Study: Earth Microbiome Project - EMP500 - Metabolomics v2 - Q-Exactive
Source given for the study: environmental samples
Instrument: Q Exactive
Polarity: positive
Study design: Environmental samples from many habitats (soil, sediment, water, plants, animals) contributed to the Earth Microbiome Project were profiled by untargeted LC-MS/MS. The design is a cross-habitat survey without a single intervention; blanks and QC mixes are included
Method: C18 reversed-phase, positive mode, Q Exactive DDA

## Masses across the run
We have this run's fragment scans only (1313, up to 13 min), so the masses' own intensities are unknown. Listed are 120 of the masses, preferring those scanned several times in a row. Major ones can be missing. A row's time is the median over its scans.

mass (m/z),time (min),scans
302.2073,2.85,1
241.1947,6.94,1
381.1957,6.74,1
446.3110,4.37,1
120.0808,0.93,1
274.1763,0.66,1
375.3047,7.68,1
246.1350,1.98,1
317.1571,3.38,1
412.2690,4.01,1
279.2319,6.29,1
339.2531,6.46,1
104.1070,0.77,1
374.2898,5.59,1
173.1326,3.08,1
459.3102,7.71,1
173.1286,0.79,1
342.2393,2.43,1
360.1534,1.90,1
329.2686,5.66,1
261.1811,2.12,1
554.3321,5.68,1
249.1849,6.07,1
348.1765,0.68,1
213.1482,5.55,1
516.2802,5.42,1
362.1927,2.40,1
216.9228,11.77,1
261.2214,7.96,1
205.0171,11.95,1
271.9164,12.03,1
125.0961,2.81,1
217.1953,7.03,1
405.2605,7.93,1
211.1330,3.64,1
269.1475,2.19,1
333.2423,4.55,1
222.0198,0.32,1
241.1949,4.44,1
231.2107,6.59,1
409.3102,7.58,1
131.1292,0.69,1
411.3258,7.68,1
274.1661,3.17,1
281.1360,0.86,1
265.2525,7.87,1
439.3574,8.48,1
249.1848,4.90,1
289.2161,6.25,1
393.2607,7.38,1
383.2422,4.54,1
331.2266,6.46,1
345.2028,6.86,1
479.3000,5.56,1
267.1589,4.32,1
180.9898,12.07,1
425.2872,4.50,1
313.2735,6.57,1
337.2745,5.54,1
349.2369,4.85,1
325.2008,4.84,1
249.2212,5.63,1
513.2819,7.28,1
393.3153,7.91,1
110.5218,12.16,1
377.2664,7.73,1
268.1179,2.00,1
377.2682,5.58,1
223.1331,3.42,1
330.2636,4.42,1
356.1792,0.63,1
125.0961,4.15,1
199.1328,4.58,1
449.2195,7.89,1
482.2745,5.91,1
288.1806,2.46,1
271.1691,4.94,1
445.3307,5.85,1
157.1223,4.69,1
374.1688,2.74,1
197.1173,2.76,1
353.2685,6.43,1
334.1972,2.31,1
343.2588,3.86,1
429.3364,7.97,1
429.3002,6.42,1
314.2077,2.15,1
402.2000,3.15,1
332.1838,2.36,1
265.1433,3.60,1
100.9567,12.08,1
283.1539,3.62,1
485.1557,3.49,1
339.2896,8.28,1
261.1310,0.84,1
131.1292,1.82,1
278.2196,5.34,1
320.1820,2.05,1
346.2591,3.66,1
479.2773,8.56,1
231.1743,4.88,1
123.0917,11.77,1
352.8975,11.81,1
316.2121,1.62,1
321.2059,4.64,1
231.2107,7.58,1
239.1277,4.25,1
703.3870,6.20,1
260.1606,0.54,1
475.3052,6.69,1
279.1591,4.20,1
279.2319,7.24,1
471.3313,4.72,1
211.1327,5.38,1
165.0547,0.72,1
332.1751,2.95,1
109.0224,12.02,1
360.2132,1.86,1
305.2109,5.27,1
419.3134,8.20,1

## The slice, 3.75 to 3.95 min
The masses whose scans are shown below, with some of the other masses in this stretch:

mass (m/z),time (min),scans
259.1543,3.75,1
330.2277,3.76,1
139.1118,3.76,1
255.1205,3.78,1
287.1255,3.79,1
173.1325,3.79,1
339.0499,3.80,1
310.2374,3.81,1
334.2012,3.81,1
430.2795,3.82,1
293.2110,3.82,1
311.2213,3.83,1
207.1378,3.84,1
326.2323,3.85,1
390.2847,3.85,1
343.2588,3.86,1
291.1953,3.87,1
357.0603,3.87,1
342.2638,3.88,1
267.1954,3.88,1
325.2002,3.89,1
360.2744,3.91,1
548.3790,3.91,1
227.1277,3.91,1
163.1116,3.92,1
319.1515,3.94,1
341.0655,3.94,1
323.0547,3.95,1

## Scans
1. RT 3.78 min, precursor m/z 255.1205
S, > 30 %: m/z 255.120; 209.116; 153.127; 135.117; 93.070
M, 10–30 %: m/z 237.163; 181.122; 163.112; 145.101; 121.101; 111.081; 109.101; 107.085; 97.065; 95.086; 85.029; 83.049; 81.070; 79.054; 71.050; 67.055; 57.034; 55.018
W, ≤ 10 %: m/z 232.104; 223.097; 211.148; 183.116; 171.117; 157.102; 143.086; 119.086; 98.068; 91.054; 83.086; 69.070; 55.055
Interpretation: Fragments with one fitting formula: 171.117 C13H15+, 153.127 C10H17O+, 145.101 C11H13+, 143.086 C11H11+, 119.086 C9H11+, 111.081 C7H11O+, 109.101 C8H13+, 97.065 C6H9O+, 95.086 C7H11+, 93.070 C7H9+, 91.054 C7H7+, 85.029 C4H5O2+, 83.086 C6H11+, 83.049 C5H7O+, 81.070 C6H9+, 79.054 C6H7+, 71.050 C4H7O+, 69.070 C5H9+, 67.055 C5H7+, 57.034 C3H5O+.

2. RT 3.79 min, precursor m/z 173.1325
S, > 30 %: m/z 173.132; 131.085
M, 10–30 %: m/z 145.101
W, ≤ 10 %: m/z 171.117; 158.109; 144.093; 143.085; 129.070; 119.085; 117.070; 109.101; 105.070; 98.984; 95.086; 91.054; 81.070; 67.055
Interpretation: Ion formula C13H17+; adduct and structure open. Confidence 1.00.
Assigned peaks:
  m/z 67.055 C5H7+
  m/z 105.070 C8H9+ (loss of C5H8)
  m/z 109.101 C8H13+ (loss of C5H4)
  m/z 119.085 C9H11+ (loss of C4H6)
  m/z 131.085 C10H11+ (loss of C3H6)
  m/z 143.085 C11H11+ (loss of C2H6)
  m/z 145.101 C11H13+ (loss of C2H4)
  m/z 158.109 C12H14+•
  m/z 173.132 C13H17+ (precursor)

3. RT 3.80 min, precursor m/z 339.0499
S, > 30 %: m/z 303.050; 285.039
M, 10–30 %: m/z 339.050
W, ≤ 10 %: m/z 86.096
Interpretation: Best ion formula, uncertain: C18H11O7+. Confidence 0.89.
Assigned peaks:
  m/z 285.039 C15H9O6+ (loss of C3H2O)
  m/z 339.050 C18H11O7+ (precursor)

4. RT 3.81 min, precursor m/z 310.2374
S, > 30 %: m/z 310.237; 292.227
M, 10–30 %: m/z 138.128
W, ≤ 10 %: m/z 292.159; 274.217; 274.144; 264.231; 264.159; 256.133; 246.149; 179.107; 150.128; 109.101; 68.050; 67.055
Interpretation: Ion formula C18H32NO3+; adduct and structure open. Confidence 0.99.
Assigned peaks:
  m/z 68.050 C4H6N+
  m/z 138.128 C9H16N+
  m/z 292.227 C18H30NO2+ (loss of H2O)
  m/z 310.237 C18H32NO3+ (precursor)

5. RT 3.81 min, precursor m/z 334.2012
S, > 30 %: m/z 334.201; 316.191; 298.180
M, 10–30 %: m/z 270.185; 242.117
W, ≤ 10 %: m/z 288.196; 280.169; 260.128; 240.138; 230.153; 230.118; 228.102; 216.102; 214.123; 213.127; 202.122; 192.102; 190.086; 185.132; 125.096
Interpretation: C19H28NO4+; most likely C19H27NO4 as [M+H]+. No structure assigned. Confidence 0.82.
Assigned peaks:
  m/z 185.132 C14H17+
  m/z 192.102 C11H14NO2+
  m/z 213.127 C15H17O+
  m/z 240.138 C16H18NO+
  m/z 260.128 C15H18NO3+ (loss of C4H10O)
  m/z 270.185 C18H24NO+ (loss of CH2O2 + H2O)
  m/z 288.196 C18H26NO2+ (loss of CH2O2)
  m/z 298.180 C19H24NO2+ (loss of 2 H2O)
  m/z 316.191 C19H26NO3+ (loss of H2O)
  m/z 334.201 C19H28NO4+ (precursor)

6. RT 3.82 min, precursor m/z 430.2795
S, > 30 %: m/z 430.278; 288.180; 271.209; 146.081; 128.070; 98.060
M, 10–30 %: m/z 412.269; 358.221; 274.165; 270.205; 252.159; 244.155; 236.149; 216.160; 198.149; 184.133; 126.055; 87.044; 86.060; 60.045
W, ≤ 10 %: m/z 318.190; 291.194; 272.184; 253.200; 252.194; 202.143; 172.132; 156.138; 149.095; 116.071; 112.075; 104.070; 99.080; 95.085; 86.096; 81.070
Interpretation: Best ion formula, uncertain: C22H40NO7+. A better scan would help confirm this. Confidence 0.78.
Assigned peaks:
  m/z 60.045 C2H6NO+
  m/z 81.070 C6H9+
  m/z 86.060 C4H8NO+
  m/z 86.096 C5H12N+
  m/z 87.044 C4H7O2+
  m/z 95.085 C7H11+
  m/z 98.060 C5H8NO+
  m/z 99.080 C6H11O+
  m/z 104.070 C4H10NO2+
  m/z 112.075 C6H10NO+
  m/z 116.071 C5H10NO2+
  m/z 126.055 C6H8NO2+
  m/z 128.070 C6H10NO2+
  m/z 146.081 C6H12NO3+
  m/z 149.095 C10H13O+
  m/z 156.138 C9H18NO+
  m/z 172.132 C9H18NO2+
  m/z 184.133 C10H18NO2+
  m/z 198.149 C11H20NO2+
  m/z 216.160 C11H22NO3+
  m/z 236.149 C10H22NO5+
  m/z 244.155 C12H22NO4+
  m/z 252.159 C14H22NO3+
  m/z 274.165 C13H24NO5+
  m/z 288.180 C14H26NO5+
  m/z 412.269 C22H38NO6+ (loss of H2O)
  m/z 430.278 C22H40NO7+ (precursor)

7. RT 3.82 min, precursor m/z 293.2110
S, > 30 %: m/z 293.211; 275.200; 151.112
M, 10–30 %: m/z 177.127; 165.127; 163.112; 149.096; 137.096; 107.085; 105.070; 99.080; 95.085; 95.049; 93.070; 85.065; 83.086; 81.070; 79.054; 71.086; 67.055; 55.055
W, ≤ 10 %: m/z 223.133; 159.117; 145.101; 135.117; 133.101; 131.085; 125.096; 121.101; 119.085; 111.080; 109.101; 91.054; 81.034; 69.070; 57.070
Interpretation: Ion formula C18H29O3+; adduct and structure open. Confidence 1.00.
Assigned peaks:
  m/z 55.055 C4H7+
  m/z 57.070 C4H9+
  m/z 67.055 C5H7+
  m/z 69.070 C5H9+
  m/z 71.086 C5H11+
  m/z 79.054 C6H7+
  m/z 81.034 C5H5O+
  m/z 81.070 C6H9+
  m/z 83.086 C6H11+
  m/z 85.065 C5H9O+
  m/z 91.054 C7H7+
  m/z 93.070 C7H9+
  m/z 95.049 C6H7O+
  m/z 95.085 C7H11+
  m/z 99.080 C6H11O+
  m/z 105.070 C8H9+
  m/z 107.085 C8H11+
  m/z 109.101 C8H13+
  m/z 111.080 C7H11O+
  m/z 119.085 C9H11+
  m/z 125.096 C8H13O+
  m/z 131.085 C10H11+
  m/z 137.096 C9H13O+
  m/z 145.101 C11H13+
  m/z 149.096 C10H13O+
  m/z 151.112 C10H15O+
  m/z 159.117 C12H15+
  m/z 163.112 C11H15O+
  m/z 165.127 C11H17O+
  m/z 177.127 C12H17O+
  m/z 223.133 C13H19O3+ (loss of C5H10)
  m/z 275.200 C18H27O2+ (loss of H2O)
  m/z 293.211 C18H29O3+ (precursor)

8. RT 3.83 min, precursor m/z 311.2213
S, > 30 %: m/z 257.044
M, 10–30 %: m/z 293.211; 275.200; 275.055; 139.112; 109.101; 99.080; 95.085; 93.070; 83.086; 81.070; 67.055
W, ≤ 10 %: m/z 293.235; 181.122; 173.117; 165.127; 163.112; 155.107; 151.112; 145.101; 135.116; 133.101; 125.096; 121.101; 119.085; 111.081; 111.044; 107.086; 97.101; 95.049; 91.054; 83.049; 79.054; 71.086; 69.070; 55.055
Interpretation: Ion formula C18H31O4+; adduct and structure open. Confidence 1.00.
Assigned peaks:
  m/z 55.055 C4H7+
  m/z 67.055 C5H7+
  m/z 69.070 C5H9+
  m/z 71.086 C5H11+
  m/z 79.054 C6H7+
  m/z 81.070 C6H9+
  m/z 83.049 C5H7O+
  m/z 83.086 C6H11+
  m/z 91.054 C7H7+
  m/z 93.070 C7H9+
  m/z 95.049 C6H7O+
  m/z 95.085 C7H11+
  m/z 97.101 C7H13+
  m/z 99.080 C6H11O+
  m/z 107.086 C8H11+
  m/z 109.101 C8H13+
  m/z 111.044 C6H7O2+
  m/z 111.081 C7H11O+
  m/z 119.085 C9H11+
  m/z 125.096 C8H13O+
  m/z 139.112 C9H15O+
  m/z 145.101 C11H13+
  m/z 151.112 C10H15O+
  m/z 155.107 C9H15O2+
  m/z 163.112 C11H15O+
  m/z 165.127 C11H17O+
  m/z 173.117 C9H17O3+
  m/z 181.122 C11H17O2+
  m/z 275.200 C18H27O2+ (loss of 2 H2O)
  m/z 293.211 C18H29O3+ (loss of H2O)

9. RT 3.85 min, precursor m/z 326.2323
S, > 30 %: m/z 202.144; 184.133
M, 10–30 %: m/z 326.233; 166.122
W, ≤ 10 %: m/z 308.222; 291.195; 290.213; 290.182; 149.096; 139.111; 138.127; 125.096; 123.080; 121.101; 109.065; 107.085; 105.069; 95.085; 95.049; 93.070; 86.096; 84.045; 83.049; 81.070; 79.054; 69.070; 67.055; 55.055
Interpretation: Ion formula C18H32NO4+; adduct and structure open. Confidence 0.99.
Assigned peaks:
  m/z 67.055 C5H7+
  m/z 81.070 C6H9+
  m/z 86.096 C5H12N+
  m/z 109.065 C7H9O+
  m/z 123.080 C8H11O+
  m/z 138.127 C9H16N+
  m/z 166.122 C10H16NO+
  m/z 184.133 C10H18NO2+
  m/z 202.144 C10H20NO3+
  m/z 308.222 C18H30NO3+ (loss of H2O)
  m/z 326.233 C18H32NO4+ (precursor)

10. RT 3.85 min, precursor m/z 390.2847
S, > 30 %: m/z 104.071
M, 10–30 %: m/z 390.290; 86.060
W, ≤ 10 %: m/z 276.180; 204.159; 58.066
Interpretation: Best ion formula, uncertain: C20H40NO6+. This ion alone may not settle the call. Confidence 0.88.
Assigned peaks:
  m/z 86.060 C4H8NO+
  m/z 104.071 C4H10NO2+
  m/z 204.159 C10H22NO3+
  m/z 276.180 C13H26NO5+
  m/z 390.290 C20H40NO6+ (precursor)

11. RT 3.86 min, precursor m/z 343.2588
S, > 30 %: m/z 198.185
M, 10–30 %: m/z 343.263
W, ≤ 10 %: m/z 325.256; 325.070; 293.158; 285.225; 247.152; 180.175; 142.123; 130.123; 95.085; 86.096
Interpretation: Ion formula C18H35N2O4+; adduct and structure open. This ion alone may not settle the call. Confidence 0.96.
Assigned peaks:
  m/z 86.096 C5H12N+
  m/z 130.123 C7H16NO+
  m/z 198.185 C12H24NO+

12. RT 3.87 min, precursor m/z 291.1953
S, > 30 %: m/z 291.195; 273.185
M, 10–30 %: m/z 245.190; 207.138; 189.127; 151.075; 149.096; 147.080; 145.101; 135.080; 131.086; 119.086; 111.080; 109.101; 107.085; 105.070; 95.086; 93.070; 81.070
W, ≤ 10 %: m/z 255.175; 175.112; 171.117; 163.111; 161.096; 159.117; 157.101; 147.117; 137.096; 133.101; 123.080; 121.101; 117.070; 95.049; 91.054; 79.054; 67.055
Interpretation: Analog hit: FA 18:2;O3 | [M+H-2H2O]+ | delta -2.0157 | -H2. That gives C18H27O3+. The formula is firmer than the structure.
Assigned peaks:
  m/z 67.055 C5H7+
  m/z 79.054 C6H7+
  m/z 81.070 C6H9+
  m/z 91.054 C7H7+
  m/z 93.070 C7H9+
  m/z 95.049 C6H7O+
  m/z 95.086 C7H11+
  m/z 105.070 C8H9+
  m/z 107.085 C8H11+
  m/z 109.101 C8H13+
  m/z 117.070 C9H9+
  m/z 119.086 C9H11+
  m/z 123.080 C8H11O+
  m/z 131.086 C10H11+
  m/z 135.080 C9H11O+
  m/z 137.096 C9H13O+
  m/z 145.101 C11H13+
  m/z 147.080 C10H11O+
  m/z 149.096 C10H13O+
  m/z 157.101 C12H13+
  m/z 159.117 C12H15+
  m/z 161.096 C11H13O+
  m/z 163.111 C11H15O+
  m/z 171.117 C13H15+
  m/z 245.190 C17H25O+ (loss of CH2O2)
  m/z 255.175 C18H23O+ (loss of 2 H2O)
  m/z 273.185 C18H25O2+ (loss of H2O)
  m/z 291.195 C18H27O3+ (precursor)

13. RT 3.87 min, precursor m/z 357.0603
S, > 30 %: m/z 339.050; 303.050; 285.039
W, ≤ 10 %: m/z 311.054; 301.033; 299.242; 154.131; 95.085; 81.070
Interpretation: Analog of Virensic acid (Cc1cc(O)c(C=O)c2c1C(=O)Oc1c(C)c(O)c(C(=O)O)c(C)c1O2); mass difference -2.0157, -H2. Formula C18H12O8, [M+H]+. The scaffold is a hypothesis.
Assigned peaks:
  m/z 285.039 C15H9O6+ (loss of C3H4O2)
  m/z 301.033 C15H9O7+ (loss of C3H4O)
  m/z 303.050 C15H11O7+ (loss of C3H2O)
  m/z 311.054 C17H11O6+ (loss of CH2O2)
  m/z 339.050 C18H11O7+ (loss of H2O)

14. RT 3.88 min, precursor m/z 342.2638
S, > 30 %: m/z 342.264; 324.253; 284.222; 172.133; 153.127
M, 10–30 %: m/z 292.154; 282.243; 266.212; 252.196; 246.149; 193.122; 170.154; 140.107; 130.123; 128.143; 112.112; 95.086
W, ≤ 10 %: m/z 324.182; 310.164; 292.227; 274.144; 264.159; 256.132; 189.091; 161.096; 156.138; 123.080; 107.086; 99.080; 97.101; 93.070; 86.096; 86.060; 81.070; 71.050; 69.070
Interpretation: Ion formula C19H36NO4+; adduct and structure open. Confidence 0.99.
Assigned peaks:
  m/z 69.070 C5H9+
  m/z 71.050 C4H7O+
  m/z 81.070 C6H9+
  m/z 86.060 C4H8NO+
  m/z 86.096 C5H12N+
  m/z 93.070 C7H9+
  m/z 95.086 C7H11+
  m/z 97.101 C7H13+
  m/z 99.080 C6H11O+
  m/z 107.086 C8H11+
  m/z 112.112 C7H14N+
  m/z 123.080 C8H11O+
  m/z 128.143 C8H18N+
  m/z 130.123 C7H16NO+
  m/z 140.107 C8H14NO+
  m/z 153.127 C10H17O+
  m/z 156.138 C9H18NO+
  m/z 161.096 C11H13O+
  m/z 170.154 C10H20NO+
  m/z 172.133 C9H18NO2+
  m/z 252.196 C15H26NO2+ (loss of C4H10O2)
  m/z 266.212 C16H28NO2+ (loss of C3H8O2)
  m/z 282.243 C17H32NO2+ (loss of C2H4O2)
  m/z 284.222 C16H30NO3+ (loss of C3H6O)
  m/z 292.227 C18H30NO2+
  m/z 324.253 C19H34NO3+ (loss of H2O)
  m/z 342.264 C19H36NO4+ (precursor)

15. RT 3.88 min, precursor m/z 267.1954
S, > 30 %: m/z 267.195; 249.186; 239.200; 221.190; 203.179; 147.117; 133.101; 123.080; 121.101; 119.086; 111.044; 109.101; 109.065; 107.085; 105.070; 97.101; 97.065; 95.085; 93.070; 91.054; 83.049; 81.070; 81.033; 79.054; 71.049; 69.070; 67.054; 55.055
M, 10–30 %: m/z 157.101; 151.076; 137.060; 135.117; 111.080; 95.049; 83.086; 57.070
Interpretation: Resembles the [M+H-2H2O]+ spectrum of FA 18:2;O3 (m/z 293.2111); the precursor differs by -C2H2. That gives C16H27O3+. The link is tentative.
Assigned peaks:
  m/z 55.055 C4H7+
  m/z 57.070 C4H9+
  m/z 67.054 C5H7+
  m/z 69.070 C5H9+
  m/z 71.049 C4H7O+
  m/z 79.054 C6H7+
  m/z 81.033 C5H5O+
  m/z 81.070 C6H9+
  m/z 83.049 C5H7O+
  m/z 83.086 C6H11+
  m/z 91.054 C7H7+
  m/z 93.070 C7H9+
  m/z 95.049 C6H7O+
  m/z 95.085 C7H11+
  m/z 97.065 C6H9O+
  m/z 97.101 C7H13+
  m/z 105.070 C8H9+
  m/z 107.085 C8H11+
  m/z 109.065 C7H9O+
  m/z 109.101 C8H13+
  m/z 111.080 C7H11O+
  m/z 119.086 C9H11+
  m/z 123.080 C8H11O+
  m/z 203.179 C15H23+ (loss of CH2O2 + H2O)
  m/z 221.190 C15H25O+ (loss of CH2O2)
  m/z 267.195 C16H27O3+ (precursor)

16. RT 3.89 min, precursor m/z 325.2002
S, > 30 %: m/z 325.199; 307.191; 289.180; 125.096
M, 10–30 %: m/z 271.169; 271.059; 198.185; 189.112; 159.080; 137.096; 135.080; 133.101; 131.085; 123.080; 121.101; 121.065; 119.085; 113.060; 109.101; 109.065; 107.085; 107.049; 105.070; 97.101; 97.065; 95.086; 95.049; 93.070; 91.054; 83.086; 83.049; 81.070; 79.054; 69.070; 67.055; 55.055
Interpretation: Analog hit: FA 18:3;O2 | [M+H-H2O]+ | delta +31.9898 | +O2. That gives C18H29O5+. The formula is firmer than the structure.
Assigned peaks:
  m/z 55.055 C4H7+
  m/z 67.055 C5H7+
  m/z 69.070 C5H9+
  m/z 79.054 C6H7+
  m/z 81.070 C6H9+
  m/z 83.049 C5H7O+
  m/z 83.086 C6H11+
  m/z 91.054 C7H7+
  m/z 93.070 C7H9+
  m/z 95.049 C6H7O+
  m/z 95.086 C7H11+
  m/z 97.065 C6H9O+
  m/z 97.101 C7H13+
  m/z 105.070 C8H9+
  m/z 107.049 C7H7O+
  m/z 107.085 C8H11+
  m/z 109.065 C7H9O+
  m/z 109.101 C8H13+
  m/z 113.060 C6H9O2+
  m/z 119.085 C9H11+
  m/z 121.065 C8H9O+
  m/z 123.080 C8H11O+
  m/z 125.096 C8H13O+
  m/z 131.085 C10H11+
  m/z 135.080 C9H11O+
  m/z 137.096 C9H13O+
  m/z 307.191 C18H27O4+ (loss of H2O)
  m/z 325.199 C18H29O5+ (precursor)

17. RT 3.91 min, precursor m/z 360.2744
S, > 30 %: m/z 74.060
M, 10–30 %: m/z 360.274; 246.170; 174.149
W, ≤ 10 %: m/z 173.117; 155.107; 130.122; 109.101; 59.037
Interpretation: Ion formula C19H38NO5+; adduct and structure open. A better scan would help confirm this. Confidence 0.92.
Assigned peaks:
  m/z 74.060 C3H8NO+
  m/z 173.117 C9H17O3+
  m/z 174.149 C9H20NO2+
  m/z 246.170 C12H24NO4+
  m/z 360.274 C19H38NO5+ (precursor)

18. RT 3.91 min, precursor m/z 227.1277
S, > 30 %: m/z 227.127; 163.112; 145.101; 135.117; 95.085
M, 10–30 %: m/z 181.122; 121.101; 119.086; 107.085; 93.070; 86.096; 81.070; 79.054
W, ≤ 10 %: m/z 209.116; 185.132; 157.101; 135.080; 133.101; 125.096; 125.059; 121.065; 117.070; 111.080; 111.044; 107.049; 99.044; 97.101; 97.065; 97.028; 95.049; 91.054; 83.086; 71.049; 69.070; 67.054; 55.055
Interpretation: Losses from the precursor: CH2O2 to 181.122, CH2O2 + H2O to 163.112, C5H8O4 to 95.085, C6H10O4 to 81.070. Fragments with one fitting formula: 163.112 C11H15O+, 125.059 C7H9O2+, 119.086 C9H11+, 107.085 C8H11+, 107.049 C7H7O+, 95.085 C7H11+, 95.049 C6H7O+, 93.070 C7H9+, 86.096 C5H12N+, 83.086 C6H11+, 81.070 C6H9+, 79.054 C6H7+, 67.054 C5H7+, 55.055 C4H7+.

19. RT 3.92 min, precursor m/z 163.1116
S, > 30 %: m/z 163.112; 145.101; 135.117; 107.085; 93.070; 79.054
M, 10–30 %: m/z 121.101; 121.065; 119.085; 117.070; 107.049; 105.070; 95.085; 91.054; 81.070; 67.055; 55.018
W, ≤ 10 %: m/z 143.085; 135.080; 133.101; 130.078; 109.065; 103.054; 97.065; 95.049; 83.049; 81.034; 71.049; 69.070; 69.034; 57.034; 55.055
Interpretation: Level 3: related to the [M+H-2H2O]+ ion of Dihydrojasmonic Acid, CCCCCC1C(=O)CCC1CC(=O)O, with -CH2 (-14.0157 Da). Ion formula C11H15O+. Treat the relationship as a lead only.
Assigned peaks:
  m/z 55.018 C3H3O+
  m/z 55.055 C4H7+
  m/z 57.034 C3H5O+
  m/z 67.055 C5H7+ (loss of C6H8O)
  m/z 69.034 C4H5O+ (loss of C7H10)
  m/z 69.070 C5H9+ (loss of C6H6O)
  m/z 71.049 C4H7O+ (loss of C7H8)
  m/z 79.054 C6H7+ (loss of C5H8O)
  m/z 81.034 C5H5O+ (loss of C6H10)
  m/z 81.070 C6H9+ (loss of C5H6O)
  m/z 83.049 C5H7O+ (loss of C6H8)
  m/z 91.054 C7H7+ (loss of C4H8O)
  m/z 93.070 C7H9+ (loss of C4H6O)
  m/z 95.049 C6H7O+ (loss of C5H8)
  m/z 95.085 C7H11+ (loss of C4H4O)
  m/z 97.065 C6H9O+ (loss of C5H6)
  m/z 103.054 C8H7+ (loss of C3H8O)
  m/z 105.070 C8H9+ (loss of C3H6O)
  m/z 107.049 C7H7O+ (loss of C4H8)
  m/z 107.085 C8H11+ (loss of C3H4O)
  m/z 109.065 C7H9O+ (loss of C4H6)
  m/z 117.070 C9H9+ (loss of C2H6O)
  m/z 119.085 C9H11+ (loss of C2H4O)
  m/z 121.065 C8H9O+ (loss of C3H6)
  m/z 130.078 C10H10+•
  m/z 135.080 C9H11O+ (loss of C2H4)
  m/z 145.101 C11H13+ (loss of H2O)
  m/z 163.112 C11H15O+ (precursor)

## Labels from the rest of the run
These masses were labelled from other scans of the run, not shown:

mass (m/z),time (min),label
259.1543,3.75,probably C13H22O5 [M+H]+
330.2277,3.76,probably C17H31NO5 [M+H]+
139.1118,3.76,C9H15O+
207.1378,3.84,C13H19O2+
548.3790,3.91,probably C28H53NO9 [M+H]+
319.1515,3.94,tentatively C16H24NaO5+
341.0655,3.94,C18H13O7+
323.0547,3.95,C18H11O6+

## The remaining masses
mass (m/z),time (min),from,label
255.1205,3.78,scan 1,no label
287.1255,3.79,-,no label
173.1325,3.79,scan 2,C13H17+
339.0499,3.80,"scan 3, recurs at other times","tentatively C18H11O7+ (perhaps background, or a peak's tail)"
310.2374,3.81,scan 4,C18H32NO3+
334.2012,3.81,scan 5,probably C19H27NO4 [M+H]+
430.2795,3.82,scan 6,tentatively C22H40NO7+
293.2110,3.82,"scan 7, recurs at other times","C18H29O3+ (perhaps background, or a peak's tail)"
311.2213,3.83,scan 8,C18H31O4+
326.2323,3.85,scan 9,C18H32NO4+
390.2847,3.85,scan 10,tentatively C20H40NO6+
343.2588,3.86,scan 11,probably C18H35N2O4+
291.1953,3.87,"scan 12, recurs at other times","C18H27O3+ (perhaps background, or a peak's tail)"
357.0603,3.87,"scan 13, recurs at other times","probably C18H12O8 [M+H]+ (perhaps background, or a peak's tail)"
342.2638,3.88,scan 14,C19H36NO4+
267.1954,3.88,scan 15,C16H27O3+
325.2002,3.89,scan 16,C18H29O5+
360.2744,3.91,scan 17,probably C19H38NO5+
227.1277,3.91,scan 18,no label
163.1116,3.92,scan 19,C11H15O+